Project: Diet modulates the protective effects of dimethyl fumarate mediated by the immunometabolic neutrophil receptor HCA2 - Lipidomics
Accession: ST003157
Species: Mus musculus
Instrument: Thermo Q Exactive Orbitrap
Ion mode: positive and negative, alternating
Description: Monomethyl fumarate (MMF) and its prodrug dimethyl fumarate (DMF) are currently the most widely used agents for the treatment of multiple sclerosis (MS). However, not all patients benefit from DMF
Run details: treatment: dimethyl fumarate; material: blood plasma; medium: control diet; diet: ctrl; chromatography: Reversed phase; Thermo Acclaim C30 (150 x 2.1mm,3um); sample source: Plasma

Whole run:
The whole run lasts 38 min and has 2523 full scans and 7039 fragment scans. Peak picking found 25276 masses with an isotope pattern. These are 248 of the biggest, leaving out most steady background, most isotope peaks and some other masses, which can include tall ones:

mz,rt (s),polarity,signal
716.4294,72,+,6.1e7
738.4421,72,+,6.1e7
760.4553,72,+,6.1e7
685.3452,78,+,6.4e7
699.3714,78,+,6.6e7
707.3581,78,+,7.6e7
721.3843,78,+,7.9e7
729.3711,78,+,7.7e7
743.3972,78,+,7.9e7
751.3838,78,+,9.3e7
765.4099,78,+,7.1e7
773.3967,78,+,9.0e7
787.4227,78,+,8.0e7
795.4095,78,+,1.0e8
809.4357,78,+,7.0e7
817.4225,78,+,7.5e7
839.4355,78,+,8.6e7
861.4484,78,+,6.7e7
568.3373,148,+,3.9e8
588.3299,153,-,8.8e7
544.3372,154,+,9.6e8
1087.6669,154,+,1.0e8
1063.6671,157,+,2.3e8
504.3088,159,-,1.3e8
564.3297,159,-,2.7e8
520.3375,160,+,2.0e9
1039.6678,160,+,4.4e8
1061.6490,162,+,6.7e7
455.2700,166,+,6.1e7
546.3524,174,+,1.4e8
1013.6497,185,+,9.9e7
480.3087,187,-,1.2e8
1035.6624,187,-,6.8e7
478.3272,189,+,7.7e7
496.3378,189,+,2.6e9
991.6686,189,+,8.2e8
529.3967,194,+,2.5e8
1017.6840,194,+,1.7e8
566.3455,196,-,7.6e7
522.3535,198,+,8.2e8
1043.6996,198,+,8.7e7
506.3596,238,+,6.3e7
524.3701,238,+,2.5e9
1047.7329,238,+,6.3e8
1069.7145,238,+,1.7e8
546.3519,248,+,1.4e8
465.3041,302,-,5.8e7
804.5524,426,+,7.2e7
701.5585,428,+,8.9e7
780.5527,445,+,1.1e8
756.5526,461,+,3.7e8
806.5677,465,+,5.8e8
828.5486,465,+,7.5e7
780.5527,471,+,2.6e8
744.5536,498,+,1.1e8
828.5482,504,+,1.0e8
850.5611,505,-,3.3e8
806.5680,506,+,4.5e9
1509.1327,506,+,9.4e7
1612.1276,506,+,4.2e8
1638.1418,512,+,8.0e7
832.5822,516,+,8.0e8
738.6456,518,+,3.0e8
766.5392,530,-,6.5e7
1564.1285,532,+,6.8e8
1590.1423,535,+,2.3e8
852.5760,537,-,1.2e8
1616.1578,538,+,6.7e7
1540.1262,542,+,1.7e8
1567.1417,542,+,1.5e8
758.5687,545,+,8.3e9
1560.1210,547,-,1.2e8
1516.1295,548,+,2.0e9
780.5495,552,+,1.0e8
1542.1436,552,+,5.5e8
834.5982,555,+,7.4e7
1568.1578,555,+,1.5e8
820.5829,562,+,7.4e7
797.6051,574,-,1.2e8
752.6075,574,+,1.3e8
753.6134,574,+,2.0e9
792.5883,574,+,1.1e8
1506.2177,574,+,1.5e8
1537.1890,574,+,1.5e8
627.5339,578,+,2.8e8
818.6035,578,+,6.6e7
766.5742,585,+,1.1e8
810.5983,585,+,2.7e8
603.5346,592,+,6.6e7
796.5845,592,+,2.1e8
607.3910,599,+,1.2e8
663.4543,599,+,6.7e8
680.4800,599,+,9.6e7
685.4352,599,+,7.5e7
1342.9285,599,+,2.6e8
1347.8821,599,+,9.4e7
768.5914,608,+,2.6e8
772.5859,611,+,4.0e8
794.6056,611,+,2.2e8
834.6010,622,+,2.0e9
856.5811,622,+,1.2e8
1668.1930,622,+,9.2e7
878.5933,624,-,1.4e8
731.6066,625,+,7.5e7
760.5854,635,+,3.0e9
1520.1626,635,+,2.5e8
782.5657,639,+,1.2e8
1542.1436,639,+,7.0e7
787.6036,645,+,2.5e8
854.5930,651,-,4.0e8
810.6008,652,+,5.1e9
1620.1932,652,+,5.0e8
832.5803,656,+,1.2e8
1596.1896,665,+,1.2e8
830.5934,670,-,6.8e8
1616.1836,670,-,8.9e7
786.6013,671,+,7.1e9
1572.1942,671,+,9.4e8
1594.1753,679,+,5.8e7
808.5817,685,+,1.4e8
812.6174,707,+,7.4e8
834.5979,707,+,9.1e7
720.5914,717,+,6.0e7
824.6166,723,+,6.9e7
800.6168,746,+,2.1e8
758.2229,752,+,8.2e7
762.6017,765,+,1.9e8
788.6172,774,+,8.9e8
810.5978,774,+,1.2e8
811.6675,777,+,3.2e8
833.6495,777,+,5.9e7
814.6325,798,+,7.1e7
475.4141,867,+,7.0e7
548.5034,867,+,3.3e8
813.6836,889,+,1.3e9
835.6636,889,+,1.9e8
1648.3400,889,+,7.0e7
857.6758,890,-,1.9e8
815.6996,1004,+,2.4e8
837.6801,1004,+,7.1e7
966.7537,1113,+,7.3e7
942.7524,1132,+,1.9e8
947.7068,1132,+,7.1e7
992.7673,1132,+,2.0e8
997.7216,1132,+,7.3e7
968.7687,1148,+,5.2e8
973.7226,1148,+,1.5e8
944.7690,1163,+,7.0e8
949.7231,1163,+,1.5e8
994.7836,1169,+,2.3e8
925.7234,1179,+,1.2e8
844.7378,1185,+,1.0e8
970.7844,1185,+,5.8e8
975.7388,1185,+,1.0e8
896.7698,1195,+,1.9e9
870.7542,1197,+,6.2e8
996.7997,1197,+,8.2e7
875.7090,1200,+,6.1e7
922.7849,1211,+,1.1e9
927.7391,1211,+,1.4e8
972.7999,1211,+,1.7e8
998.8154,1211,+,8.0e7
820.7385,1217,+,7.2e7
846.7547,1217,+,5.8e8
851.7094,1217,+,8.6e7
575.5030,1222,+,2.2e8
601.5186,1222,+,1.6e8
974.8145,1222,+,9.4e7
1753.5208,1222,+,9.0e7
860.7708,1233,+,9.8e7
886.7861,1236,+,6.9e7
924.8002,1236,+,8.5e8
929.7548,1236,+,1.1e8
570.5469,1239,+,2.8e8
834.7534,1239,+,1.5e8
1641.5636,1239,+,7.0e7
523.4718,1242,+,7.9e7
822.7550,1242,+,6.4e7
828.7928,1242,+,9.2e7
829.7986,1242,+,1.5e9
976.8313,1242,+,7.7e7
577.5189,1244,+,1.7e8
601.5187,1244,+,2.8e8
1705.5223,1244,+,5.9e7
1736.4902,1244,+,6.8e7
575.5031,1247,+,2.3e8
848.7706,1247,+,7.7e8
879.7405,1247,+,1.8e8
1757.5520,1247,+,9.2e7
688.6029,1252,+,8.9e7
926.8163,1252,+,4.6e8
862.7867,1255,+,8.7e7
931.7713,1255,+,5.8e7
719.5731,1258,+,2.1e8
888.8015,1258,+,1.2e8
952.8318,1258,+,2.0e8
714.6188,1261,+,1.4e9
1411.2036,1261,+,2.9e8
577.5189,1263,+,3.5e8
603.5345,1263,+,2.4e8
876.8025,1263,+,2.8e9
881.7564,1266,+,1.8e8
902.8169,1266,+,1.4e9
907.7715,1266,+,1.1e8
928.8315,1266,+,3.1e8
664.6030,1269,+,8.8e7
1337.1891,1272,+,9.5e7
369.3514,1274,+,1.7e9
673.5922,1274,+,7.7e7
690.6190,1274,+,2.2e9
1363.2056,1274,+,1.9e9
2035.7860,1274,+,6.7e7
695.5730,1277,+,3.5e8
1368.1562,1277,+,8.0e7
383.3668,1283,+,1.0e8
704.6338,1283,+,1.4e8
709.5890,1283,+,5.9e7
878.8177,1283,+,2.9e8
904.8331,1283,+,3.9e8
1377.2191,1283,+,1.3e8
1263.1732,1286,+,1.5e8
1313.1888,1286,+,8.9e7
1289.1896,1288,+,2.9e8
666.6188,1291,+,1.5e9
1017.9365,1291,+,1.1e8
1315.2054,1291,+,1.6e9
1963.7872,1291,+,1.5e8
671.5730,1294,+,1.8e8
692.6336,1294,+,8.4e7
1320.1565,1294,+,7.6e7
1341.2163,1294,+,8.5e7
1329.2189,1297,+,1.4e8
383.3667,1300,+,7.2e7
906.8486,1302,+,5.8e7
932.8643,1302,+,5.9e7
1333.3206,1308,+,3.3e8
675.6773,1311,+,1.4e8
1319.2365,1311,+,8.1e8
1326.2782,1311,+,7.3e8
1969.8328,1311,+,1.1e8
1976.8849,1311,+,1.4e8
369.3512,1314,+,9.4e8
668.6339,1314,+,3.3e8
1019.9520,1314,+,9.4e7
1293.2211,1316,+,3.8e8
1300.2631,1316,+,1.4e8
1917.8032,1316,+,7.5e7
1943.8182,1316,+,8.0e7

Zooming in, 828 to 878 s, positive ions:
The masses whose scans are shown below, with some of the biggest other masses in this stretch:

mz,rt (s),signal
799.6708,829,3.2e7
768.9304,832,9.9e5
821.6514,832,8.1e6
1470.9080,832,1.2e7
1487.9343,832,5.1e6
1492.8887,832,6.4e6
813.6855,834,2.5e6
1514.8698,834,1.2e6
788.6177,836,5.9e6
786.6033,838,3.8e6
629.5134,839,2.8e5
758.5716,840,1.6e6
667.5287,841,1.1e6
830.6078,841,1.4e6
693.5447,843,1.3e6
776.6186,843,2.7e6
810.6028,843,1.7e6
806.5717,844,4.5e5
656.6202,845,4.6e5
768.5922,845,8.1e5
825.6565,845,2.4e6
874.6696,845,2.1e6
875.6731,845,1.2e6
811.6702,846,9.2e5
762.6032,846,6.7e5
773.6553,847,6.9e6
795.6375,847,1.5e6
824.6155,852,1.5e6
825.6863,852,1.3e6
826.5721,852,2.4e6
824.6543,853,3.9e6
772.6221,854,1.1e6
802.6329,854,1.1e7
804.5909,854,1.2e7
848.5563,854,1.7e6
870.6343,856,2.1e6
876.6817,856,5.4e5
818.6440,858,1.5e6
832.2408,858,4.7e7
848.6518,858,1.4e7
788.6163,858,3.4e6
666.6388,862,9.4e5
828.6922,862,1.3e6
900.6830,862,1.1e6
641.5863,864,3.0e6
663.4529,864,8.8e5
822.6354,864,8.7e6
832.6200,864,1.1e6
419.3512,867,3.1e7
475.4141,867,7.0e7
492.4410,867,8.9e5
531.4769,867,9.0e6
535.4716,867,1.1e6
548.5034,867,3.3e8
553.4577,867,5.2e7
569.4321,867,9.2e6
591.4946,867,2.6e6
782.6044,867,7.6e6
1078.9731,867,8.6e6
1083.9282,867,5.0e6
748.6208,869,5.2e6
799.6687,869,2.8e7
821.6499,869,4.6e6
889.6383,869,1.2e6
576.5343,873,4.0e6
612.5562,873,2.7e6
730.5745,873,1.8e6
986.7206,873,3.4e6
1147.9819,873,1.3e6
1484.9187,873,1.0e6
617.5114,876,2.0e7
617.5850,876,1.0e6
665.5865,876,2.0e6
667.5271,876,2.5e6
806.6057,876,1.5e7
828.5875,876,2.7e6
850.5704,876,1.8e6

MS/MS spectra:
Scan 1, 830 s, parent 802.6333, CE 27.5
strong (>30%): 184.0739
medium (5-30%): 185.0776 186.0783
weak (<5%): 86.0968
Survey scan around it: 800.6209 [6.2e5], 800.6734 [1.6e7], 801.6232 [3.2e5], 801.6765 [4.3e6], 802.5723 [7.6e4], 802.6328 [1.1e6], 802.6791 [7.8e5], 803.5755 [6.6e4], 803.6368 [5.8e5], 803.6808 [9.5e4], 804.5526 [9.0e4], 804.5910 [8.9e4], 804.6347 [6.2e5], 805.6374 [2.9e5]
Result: Lipid: PC 37:1 (C45H88NO8P, [M+H]+). Sum composition; the individual chains are not resolved.
Assigned peaks:
- m/z 184.0739 C5H15NO4P+
- m/z 86.0968 C5H12N+

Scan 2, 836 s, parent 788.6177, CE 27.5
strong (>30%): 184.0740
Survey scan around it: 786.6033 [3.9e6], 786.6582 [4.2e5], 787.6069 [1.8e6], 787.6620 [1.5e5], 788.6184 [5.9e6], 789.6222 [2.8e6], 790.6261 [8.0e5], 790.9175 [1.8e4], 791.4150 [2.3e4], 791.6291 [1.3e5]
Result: Likely formula C44H86NO8P ([M+H]+, ion C44H87NO8P+). Confidence 0.99. Likely class: Glycerophospholipids.
Assigned peaks:
- m/z 184.0740 C5H15NO4P+

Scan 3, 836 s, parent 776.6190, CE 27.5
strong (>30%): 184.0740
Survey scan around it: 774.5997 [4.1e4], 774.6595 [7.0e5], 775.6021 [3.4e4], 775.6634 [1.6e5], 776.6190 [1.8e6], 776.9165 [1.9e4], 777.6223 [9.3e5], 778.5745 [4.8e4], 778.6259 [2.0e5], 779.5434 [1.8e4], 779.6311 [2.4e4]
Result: Lipid PC 35:0 (C43H86NO8P, [M+H]+); chains and positions are not fixed. Confidence 1.00.
Assigned peaks:
- m/z 184.0740 C5H15NO4P+

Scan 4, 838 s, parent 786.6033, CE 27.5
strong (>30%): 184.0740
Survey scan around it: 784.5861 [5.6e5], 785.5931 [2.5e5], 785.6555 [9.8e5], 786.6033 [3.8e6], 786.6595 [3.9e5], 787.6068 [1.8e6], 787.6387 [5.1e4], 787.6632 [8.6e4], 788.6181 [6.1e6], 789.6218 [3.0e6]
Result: Ion formula C44H85NO8P+; adduct and structure open. Confidence 1.00. Likely class: Glycerophospholipids.
Assigned peaks:
- m/z 184.0740 C5H15NO4P+

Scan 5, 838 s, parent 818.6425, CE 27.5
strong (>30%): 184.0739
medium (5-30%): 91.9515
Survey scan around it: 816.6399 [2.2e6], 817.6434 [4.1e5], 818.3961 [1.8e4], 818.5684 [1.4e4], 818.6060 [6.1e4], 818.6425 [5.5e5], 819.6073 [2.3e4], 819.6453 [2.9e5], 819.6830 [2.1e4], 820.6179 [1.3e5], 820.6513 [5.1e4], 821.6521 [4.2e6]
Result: Ion formula C47H90NNaO6P+; adduct and structure open. Another ion of the same compound would help confirm this. Confidence 0.95.

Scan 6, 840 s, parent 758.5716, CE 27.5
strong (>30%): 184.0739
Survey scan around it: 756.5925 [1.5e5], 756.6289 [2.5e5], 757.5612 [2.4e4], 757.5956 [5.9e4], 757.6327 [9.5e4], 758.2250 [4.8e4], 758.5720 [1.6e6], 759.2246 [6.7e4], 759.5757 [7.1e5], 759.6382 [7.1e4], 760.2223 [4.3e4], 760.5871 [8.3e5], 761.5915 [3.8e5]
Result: Level 3: PC 34:2 | C42H80NO8P | [M+H]+.
Assigned peaks:
- m/z 184.0739 C5H15NO4P+

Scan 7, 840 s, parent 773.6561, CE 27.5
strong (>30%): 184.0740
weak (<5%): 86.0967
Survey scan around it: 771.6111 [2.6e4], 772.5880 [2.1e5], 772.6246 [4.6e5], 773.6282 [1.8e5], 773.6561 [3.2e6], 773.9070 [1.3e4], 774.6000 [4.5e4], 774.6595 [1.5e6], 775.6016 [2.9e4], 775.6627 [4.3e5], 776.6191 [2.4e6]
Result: sphingomyelin; SM 39:1;O2; C44H89N2O6P; [M+H]+.
Assigned peaks:
- m/z 184.0740 C5H15NO4P+
- m/z 86.0967 C5H12N+

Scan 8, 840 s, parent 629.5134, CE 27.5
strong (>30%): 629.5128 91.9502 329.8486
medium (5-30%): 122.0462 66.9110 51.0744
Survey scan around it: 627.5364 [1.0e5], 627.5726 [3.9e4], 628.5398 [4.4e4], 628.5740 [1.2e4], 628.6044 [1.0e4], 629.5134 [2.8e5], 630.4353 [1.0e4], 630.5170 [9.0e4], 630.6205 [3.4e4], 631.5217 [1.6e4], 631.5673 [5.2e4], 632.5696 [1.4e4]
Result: Reads as inorganic or metal-containing ion. Confidence 0.65.

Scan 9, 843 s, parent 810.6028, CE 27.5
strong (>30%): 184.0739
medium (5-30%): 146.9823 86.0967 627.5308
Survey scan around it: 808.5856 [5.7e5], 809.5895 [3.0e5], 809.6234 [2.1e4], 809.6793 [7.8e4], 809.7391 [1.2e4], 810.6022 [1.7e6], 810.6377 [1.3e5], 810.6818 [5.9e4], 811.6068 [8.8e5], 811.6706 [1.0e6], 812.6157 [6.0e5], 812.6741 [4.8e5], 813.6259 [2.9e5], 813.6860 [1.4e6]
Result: Ion formula C44H86NNaO8P+; adduct and structure open. Confidence 0.95. Likely class: Glycerophospholipids.
Assigned peaks:
- m/z 146.9823 C2H5NaO4P+
- m/z 86.0967 C5H12N+

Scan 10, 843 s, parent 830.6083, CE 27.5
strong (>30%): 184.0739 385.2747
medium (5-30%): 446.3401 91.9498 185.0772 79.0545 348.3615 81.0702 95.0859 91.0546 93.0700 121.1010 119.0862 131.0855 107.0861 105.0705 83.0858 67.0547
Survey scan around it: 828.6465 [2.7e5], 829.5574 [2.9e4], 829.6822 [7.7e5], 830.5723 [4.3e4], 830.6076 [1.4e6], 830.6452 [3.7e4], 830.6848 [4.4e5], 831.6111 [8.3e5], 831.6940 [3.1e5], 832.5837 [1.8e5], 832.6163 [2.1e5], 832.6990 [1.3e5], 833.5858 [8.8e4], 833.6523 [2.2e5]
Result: Ion formula C49H85NO7P+; adduct and structure open. Confidence 0.99. Likely class: Glycerophospholipids.
Assigned peaks:
- m/z 446.3401 C24H49NO4P+
- m/z 348.3615 C24H46N+
- m/z 184.0739 C5H15NO4P+
- m/z 131.0855 C10H11+
- m/z 121.1010 C9H13+
- m/z 119.0862 C9H11+
- m/z 107.0861 C8H11+
- m/z 105.0705 C8H9+
- m/z 95.0859 C7H11+
- m/z 93.0700 C7H9+
- m/z 91.0546 C7H7+
- m/z 83.0858 C6H11+
- m/z 81.0702 C6H9+
- m/z 79.0545 C6H7+
- m/z 67.0547 C5H7+

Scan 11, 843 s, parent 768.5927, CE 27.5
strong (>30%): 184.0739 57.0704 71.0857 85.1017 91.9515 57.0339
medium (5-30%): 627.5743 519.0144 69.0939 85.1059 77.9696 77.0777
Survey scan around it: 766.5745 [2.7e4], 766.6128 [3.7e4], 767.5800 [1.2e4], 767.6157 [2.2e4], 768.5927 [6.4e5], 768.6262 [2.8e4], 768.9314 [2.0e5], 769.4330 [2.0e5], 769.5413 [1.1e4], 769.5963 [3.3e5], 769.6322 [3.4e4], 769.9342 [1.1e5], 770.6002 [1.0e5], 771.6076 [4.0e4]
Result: Formula only (level 4): ion C44H83NO7P+; adduct uncertain.
Assigned peaks:
- m/z 627.5743 C42H75O3+
- m/z 184.0739 C5H15NO4P+
- m/z 85.1017 C6H13+
- m/z 71.0857 C5H11+
- m/z 57.0704 C4H9+
- m/z 57.0339 C3H5O+

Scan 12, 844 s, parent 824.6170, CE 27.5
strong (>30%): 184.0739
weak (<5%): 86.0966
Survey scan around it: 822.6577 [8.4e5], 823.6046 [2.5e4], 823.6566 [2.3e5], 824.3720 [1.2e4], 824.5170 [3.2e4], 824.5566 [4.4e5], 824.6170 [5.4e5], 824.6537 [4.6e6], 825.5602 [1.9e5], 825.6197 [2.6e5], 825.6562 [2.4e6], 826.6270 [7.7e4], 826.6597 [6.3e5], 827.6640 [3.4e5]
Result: This mass peaks at the same time as that of scan 1, and the two masses fit one molecule, C45H88NO8P, as [M+H]+ there and [M+Na]+ here. From this scan alone: Likely formula C47H86NO8P ([M+H]+, ion C47H87NO8P+). Confidence 0.99. Likely class: Glycerophospholipids.
Assigned peaks:
- m/z 184.0739 C5H15NO4P+
- m/z 86.0966 C5H12N+

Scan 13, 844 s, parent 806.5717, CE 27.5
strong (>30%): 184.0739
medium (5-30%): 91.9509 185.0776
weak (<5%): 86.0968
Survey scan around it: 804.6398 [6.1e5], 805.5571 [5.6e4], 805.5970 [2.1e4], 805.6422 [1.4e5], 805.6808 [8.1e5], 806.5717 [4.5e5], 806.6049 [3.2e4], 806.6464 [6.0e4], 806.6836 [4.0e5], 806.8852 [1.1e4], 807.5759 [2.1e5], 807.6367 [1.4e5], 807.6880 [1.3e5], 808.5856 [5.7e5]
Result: Lipid PC 38:6 (C46H80NO8P, [M+H]+); chains and positions are not fixed. Confidence 0.93.
Assigned peaks:
- m/z 184.0739 C5H15NO4P+
- m/z 86.0968 C5H12N+

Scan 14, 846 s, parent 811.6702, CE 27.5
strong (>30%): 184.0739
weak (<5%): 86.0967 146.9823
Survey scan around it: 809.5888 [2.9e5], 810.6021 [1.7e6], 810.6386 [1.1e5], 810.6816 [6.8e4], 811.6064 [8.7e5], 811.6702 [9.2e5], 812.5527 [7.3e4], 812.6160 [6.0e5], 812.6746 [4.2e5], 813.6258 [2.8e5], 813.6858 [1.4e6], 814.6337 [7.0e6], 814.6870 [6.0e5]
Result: Lipid SM 42:3;O2 (C47H91N2O6P, [M+H]+); chains and positions are not fixed. Confidence 0.98.
Assigned peaks:
- m/z 184.0739 C5H15NO4P+
- m/z 86.0967 C5H12N+

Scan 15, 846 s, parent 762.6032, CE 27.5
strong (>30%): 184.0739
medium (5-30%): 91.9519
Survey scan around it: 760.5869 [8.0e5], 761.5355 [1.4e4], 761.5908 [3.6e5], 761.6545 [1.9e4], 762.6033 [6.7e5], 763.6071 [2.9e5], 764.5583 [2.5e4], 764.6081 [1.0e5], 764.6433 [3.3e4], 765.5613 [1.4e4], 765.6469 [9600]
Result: Level 3: PC 34:0 | C42H84NO8P | [M+H]+.
Assigned peaks:
- m/z 184.0739 C5H15NO4P+

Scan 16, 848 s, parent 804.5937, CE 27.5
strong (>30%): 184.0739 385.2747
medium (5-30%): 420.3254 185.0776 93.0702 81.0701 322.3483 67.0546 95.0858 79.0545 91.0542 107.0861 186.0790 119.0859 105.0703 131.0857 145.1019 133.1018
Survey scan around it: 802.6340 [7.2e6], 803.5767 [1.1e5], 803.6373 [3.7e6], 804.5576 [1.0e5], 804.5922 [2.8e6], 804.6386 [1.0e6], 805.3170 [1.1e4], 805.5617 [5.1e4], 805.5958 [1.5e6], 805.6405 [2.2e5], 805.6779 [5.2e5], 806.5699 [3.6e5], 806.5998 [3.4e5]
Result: Ion formula C47H83NO7P+; adduct and structure open. Confidence 0.99.
Assigned peaks:
- m/z 322.3483 C22H44N+
- m/z 184.0739 C5H15NO4P+
- m/z 145.1019 C11H13+
- m/z 133.1018 C10H13+
- m/z 131.0857 C10H11+
- m/z 119.0859 C9H11+
- m/z 107.0861 C8H11+
- m/z 105.0703 C8H9+
- m/z 95.0858 C7H11+
- m/z 93.0702 C7H9+
- m/z 91.0542 C7H7+
- m/z 81.0701 C6H9+
- m/z 79.0545 C6H7+
- m/z 67.0546 C5H7+

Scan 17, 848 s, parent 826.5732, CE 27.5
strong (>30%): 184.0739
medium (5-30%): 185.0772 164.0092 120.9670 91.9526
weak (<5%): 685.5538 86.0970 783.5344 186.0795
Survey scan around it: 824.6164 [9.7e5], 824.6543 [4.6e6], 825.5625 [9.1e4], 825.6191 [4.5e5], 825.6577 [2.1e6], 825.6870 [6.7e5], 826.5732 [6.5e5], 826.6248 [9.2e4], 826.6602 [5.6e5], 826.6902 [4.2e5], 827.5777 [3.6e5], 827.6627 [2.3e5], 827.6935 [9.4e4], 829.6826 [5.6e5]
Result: Appears at about the same time as scan 16, and the two masses fit one molecule, C47H82NO7P, as [M+H]+ there and [M+Na]+ here. That would make the ion C47H82NNaO7P+.
Assigned peaks:
- m/z 783.5344 C45H77NaO7P+ loss of C2H5N
- m/z 164.0092 C2H8NNaO4P+
- m/z 86.0970 C5H12N+

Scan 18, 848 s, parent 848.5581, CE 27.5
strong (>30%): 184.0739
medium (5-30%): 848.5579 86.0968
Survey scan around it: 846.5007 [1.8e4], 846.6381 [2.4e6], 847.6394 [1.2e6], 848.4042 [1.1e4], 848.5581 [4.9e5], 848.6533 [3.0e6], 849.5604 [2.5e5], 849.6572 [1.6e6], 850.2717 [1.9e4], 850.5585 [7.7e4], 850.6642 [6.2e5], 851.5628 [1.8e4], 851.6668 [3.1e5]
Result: Appears at about the same time as scan 16, and the two masses fit one molecule, C47H82NO7P, as [M+H]+ there and [M+2Na-H]+ here. From this scan alone: Likely the lipid PC 38:4 (C46H84NO8P, [M+K]+). Another ion of the same compound would help confirm this. Confidence 0.76. The spectrum may be mixed.
Assigned peaks:
- m/z 848.5579 C46H84KNO8P+ precursor
- m/z 86.0968 C5H12N+

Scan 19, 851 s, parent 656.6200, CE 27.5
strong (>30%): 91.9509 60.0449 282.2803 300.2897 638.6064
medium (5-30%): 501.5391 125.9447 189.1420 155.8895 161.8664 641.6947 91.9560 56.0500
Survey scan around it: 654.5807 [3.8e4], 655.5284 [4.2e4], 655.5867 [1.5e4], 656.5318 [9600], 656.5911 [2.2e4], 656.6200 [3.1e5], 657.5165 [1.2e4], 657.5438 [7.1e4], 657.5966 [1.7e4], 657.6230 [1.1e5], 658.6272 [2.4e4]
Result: Best ion formula, uncertain: C40H82NO5+. Some main peaks are unassigned, so the spectrum may be mixed.

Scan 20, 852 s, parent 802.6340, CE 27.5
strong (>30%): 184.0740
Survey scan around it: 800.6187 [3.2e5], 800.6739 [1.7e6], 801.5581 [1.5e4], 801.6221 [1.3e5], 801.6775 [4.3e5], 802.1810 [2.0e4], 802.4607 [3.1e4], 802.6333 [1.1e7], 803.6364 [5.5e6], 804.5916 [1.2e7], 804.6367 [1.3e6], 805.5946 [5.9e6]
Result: Lipid PC 37:1 (C45H88NO8P, [M+H]+); chains and positions are not fixed. Confidence 1.00.
Assigned peaks:
- m/z 184.0740 C5H15NO4P+

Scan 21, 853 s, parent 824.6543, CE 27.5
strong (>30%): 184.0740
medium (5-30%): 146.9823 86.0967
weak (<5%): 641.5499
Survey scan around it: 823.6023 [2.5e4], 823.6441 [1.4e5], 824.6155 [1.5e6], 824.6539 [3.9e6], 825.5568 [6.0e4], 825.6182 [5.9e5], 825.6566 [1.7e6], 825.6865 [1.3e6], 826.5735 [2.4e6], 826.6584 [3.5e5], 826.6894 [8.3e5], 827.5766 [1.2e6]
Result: Lipid PC O-40:4 (C48H90NO7P, [M+H]+); chains and positions are not fixed. Confidence 0.92.
Assigned peaks:
- m/z 641.5499 C42H73O4+
- m/z 184.0740 C5H15NO4P+
- m/z 86.0967 C5H12N+

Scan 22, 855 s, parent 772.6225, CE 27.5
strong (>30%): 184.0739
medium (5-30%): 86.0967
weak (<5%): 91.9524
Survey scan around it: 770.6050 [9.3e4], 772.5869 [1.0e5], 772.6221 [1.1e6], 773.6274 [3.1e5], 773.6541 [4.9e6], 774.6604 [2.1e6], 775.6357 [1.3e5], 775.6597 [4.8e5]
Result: ether phosphatidylcholine; PC O-36:2; C44H86NO7P; [M+H]+.
Assigned peaks:
- m/z 184.0739 C5H15NO4P+
- m/z 86.0967 C5H12N+

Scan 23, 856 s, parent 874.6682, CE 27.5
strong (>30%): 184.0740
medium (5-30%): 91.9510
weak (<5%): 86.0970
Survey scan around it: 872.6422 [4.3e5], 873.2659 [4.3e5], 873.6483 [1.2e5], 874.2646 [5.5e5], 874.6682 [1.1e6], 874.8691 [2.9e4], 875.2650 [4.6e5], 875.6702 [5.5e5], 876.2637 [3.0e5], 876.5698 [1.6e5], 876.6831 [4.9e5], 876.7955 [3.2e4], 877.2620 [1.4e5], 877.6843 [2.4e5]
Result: Level 3: PC O-44:7 | C52H92NO7P | [M+H]+.
Assigned peaks:
- m/z 184.0740 C5H15NO4P+
- m/z 86.0970 C5H12N+

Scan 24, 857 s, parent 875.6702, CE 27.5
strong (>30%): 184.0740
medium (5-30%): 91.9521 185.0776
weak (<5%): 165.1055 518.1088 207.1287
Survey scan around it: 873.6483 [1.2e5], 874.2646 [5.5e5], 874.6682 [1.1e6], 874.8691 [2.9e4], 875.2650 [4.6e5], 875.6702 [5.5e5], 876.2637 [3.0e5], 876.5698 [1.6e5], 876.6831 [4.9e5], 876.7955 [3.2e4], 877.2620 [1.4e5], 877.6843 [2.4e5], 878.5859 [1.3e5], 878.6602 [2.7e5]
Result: Likely the lipid PC O-44:7 (C52H92NO7P, [M+H]+). The selected precursor is its M+1 isotope peak. Confidence 0.74.

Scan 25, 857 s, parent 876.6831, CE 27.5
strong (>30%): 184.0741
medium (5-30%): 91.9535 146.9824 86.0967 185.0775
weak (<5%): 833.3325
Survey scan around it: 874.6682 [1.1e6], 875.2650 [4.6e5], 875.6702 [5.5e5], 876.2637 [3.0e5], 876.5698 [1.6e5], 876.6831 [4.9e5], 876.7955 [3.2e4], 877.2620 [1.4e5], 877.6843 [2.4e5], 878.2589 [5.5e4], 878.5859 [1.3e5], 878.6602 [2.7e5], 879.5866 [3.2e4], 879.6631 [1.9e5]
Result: Lipid PC O-44:6 (C52H94NO7P, [M+H]+); chains and positions are not fixed. Confidence 1.00.
Assigned peaks:
- m/z 184.0741 C5H15NO4P+
- m/z 86.0967 C5H12N+

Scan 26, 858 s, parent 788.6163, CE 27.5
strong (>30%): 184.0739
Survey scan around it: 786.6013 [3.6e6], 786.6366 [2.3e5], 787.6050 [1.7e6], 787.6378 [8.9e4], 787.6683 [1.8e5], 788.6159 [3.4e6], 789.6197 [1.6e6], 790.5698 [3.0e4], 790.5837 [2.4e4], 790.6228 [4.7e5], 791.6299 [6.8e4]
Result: Lipid: PC 36:1 (C44H86NO8P, [M+H]+).
Assigned peaks:
- m/z 184.0739 C5H15NO4P+

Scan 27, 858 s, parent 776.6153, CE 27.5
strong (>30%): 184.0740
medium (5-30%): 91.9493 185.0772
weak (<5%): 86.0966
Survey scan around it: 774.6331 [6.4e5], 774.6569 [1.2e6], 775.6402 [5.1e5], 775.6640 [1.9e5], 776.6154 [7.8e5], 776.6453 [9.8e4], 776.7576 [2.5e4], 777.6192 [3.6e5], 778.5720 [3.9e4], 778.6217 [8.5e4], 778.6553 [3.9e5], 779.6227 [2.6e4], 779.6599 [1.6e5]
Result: Lipid: PC 35:0 (C43H86NO8P, [M+H]+).
Assigned peaks:
- m/z 184.0740 C5H15NO4P+
- m/z 86.0966 C5H12N+

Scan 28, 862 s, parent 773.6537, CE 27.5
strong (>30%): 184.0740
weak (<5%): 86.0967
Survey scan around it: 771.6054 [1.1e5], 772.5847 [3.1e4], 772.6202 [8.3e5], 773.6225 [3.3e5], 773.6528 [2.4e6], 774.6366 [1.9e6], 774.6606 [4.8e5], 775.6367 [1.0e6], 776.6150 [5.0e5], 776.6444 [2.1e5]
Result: SM 39:1;O2, C44H89N2O6P, [M+H]+; sphingomyelin by its class-specific fragments.
Assigned peaks:
- m/z 184.0740 C5H15NO4P+
- m/z 86.0967 C5H12N+

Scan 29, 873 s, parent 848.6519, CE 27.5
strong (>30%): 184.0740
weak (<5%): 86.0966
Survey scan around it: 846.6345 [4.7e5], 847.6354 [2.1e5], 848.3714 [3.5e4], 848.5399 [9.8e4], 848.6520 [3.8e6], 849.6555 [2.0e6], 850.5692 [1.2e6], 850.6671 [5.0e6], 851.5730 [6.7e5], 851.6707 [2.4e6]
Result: Likely the lipid PC O-42:6 (C50H90NO7P, [M+H]+). A better scan would help confirm this. Confidence 0.83.
Assigned peaks:
- m/z 184.0740 C5H15NO4P+
- m/z 86.0966 C5H12N+

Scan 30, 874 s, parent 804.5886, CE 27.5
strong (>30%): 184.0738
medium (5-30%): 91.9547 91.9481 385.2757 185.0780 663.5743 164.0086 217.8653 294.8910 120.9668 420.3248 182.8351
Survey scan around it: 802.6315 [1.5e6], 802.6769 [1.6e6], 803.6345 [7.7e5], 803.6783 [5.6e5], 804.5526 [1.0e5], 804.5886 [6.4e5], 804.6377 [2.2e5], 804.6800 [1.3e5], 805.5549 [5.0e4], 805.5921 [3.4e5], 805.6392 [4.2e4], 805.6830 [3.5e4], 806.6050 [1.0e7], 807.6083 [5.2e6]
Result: Ion formula C47H83NO7P+; adduct and structure open. Confidence 0.97. Likely class: Glycerophospholipids. A better scan would help confirm this.
Assigned peaks:
- m/z 663.5743 C45H75O3+
- m/z 385.2757 C25H37O3+
- m/z 184.0738 C5H15NO4P+

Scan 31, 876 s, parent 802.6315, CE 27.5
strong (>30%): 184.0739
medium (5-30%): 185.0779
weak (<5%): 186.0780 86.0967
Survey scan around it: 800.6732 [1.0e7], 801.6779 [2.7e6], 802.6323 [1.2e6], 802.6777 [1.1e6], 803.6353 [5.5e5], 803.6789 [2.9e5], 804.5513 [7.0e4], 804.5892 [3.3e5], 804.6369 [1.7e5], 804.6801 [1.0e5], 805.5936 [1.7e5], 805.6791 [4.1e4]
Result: Lipid: PC 37:1 (C45H88NO8P, [M+H]+). Only the total of carbons and double bonds is known.
Assigned peaks:
- m/z 184.0739 C5H15NO4P+
- m/z 86.0967 C5H12N+

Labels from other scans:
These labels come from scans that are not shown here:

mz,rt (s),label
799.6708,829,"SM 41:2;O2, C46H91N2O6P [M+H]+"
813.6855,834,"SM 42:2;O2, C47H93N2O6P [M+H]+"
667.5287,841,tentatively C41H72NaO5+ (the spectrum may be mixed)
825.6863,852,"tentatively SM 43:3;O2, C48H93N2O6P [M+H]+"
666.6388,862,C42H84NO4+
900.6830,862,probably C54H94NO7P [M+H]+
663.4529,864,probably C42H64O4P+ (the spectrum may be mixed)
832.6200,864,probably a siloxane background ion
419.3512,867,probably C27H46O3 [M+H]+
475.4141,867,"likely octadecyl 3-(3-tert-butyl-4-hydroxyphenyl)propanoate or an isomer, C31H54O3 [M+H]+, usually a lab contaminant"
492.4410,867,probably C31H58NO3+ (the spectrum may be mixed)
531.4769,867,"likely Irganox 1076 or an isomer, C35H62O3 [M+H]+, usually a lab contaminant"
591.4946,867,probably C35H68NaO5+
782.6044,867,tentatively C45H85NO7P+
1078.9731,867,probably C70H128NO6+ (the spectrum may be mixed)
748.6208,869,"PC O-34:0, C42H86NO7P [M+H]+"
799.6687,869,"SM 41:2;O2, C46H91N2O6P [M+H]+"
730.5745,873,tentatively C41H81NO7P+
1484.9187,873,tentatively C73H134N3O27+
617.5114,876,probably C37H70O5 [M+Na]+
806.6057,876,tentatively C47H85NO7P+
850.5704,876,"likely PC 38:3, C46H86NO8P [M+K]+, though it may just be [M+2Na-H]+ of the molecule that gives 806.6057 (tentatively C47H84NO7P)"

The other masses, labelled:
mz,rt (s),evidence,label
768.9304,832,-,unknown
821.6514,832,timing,probably [M+Na]+ of the molecule that gives 799.6708 (SM 41:2;O2)
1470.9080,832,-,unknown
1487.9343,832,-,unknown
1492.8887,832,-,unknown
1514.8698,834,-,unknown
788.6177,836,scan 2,probably C44H86NO8P [M+H]+
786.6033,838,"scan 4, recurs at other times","C44H85NO8P+ (perhaps background, or a peak's tail)"
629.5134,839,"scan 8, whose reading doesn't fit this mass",unknown
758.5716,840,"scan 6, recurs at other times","PC 34:2, C42H80NO8P [M+H]+ (perhaps background, or a peak's tail)"
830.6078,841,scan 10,C49H85NO7P+
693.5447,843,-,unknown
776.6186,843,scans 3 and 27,"PC 35:0, C43H86NO8P [M+H]+"
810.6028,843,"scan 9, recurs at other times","C44H86NNaO8P+ (perhaps background, or a peak's tail)"
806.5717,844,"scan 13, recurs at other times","PC 38:6, C46H80NO8P [M+H]+ (perhaps background, or a peak's tail)"
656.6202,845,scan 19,tentatively C40H82NO5+ (the spectrum may be mixed)
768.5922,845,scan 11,C44H83NO7P+
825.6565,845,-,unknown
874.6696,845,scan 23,"PC O-44:7, C52H92NO7P [M+H]+"
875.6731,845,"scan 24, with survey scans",probably an isotope peak of 874.6696
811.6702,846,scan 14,"SM 42:3;O2, C47H91N2O6P [M+H]+"
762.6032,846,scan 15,"PC 34:0, C42H84NO8P [M+H]+"
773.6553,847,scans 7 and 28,"SM 39:1;O2, C44H89N2O6P [M+H]+"
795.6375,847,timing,probably [M+Na]+ of the molecule that gives 773.6553 (SM 39:1;O2)
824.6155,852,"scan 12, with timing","probably C47H86NO8P [M+H]+, though it may just be [M+Na]+ of the molecule that gives 802.6329 (PC 37:1)"
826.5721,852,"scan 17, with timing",probably [M+Na]+ of the molecule that gives 804.5909 (C47H82NO7P)
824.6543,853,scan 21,"PC O-40:4, C48H90NO7P [M+H]+"
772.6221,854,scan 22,"PC O-36:2, C44H86NO7P [M+H]+"
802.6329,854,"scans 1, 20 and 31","PC 37:1, C45H88NO8P [M+H]+"
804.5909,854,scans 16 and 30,"C47H83NO7P+, which with 826.5721 fits [M+H]+ of C47H82NO7P"
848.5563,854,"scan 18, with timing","likely PC 38:4, C46H84NO8P [M+K]+ (the spectrum may be mixed), though it may just be [M+2Na-H]+ of the molecule that gives 804.5909 (C47H82NO7P)"
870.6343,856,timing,probably [M+Na]+ of the molecule that gives 848.6518 (likely PC O-42:6)
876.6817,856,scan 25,"PC O-44:6, C52H94NO7P [M+H]+"
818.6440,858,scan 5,probably C47H90NNaO6P+
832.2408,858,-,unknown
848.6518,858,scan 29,"likely PC O-42:6, C50H90NO7P [M+H]+"
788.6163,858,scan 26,"PC 36:1, C44H86NO8P [M+H]+"
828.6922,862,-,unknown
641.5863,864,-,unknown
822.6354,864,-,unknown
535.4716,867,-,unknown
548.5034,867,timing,"probably [M+NH4]+ of the molecule that gives 531.4769 (likely Irganox 1076 or an isomer), usually a lab contaminant"
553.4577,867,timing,"probably [M+Na]+ of the molecule that gives 531.4769 (likely Irganox 1076 or an isomer), usually a lab contaminant"
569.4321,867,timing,"probably [M+K]+ of the molecule that gives 531.4769 (likely Irganox 1076 or an isomer), usually a lab contaminant"
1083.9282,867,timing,"probably [2M+Na]+ of the molecule that gives 531.4769 (likely Irganox 1076 or an isomer), usually a lab contaminant"
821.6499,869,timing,probably [M+Na]+ of the molecule that gives 799.6687 (SM 41:2;O2)
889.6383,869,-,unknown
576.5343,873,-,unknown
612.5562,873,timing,probably [M+NH4]+ of the molecule that gives 617.5114 (C37H70O5)
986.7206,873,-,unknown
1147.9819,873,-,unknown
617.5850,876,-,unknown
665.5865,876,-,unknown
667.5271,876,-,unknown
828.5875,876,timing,probably [M+Na]+ of the molecule that gives 806.6057 (tentatively C47H84NO7P)

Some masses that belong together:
- At 829 s, 2 masses probably come from one molecule, SM 41:2;O2 (C46H91N2O6P): 799.6708 [M+H]+ and 821.6514 [M+Na]+.
- At 847 s, 2 masses probably come from one molecule, SM 39:1;O2 (C44H89N2O6P): 773.6553 [M+H]+ and 795.6375 [M+Na]+.
- At 854 s, 2 masses probably come from one molecule, C47H82NO7P: 804.5909 [M+H]+ and 826.5721 [M+Na]+.
- At 858 s, 2 masses probably come from one molecule, likely PC O-42:6 (C50H90NO7P): 848.6518 [M+H]+ and 870.6343 [M+Na]+.
- At 867 s, 5 masses probably come from one molecule, likely Irganox 1076 or an isomer (C35H62O3), usually a lab contaminant: 531.4769 [M+H]+, 553.4577 [M+Na]+, 548.5034 [M+NH4]+, 569.4321 [M+K]+ and 1083.9282 [2M+Na]+.
- At 869 s, 2 masses probably come from one molecule, SM 41:2;O2 (C46H91N2O6P): 799.6687 [M+H]+ and 821.6499 [M+Na]+.
- At 876 s, 2 masses probably come from one molecule, C37H70O5: 617.5114 [M+Na]+ and 612.5562 [M+NH4]+.
- At 876 s, 2 masses probably come from one molecule, C47H84NO7P: 806.6057 [M+H]+ and 828.5875 [M+Na]+.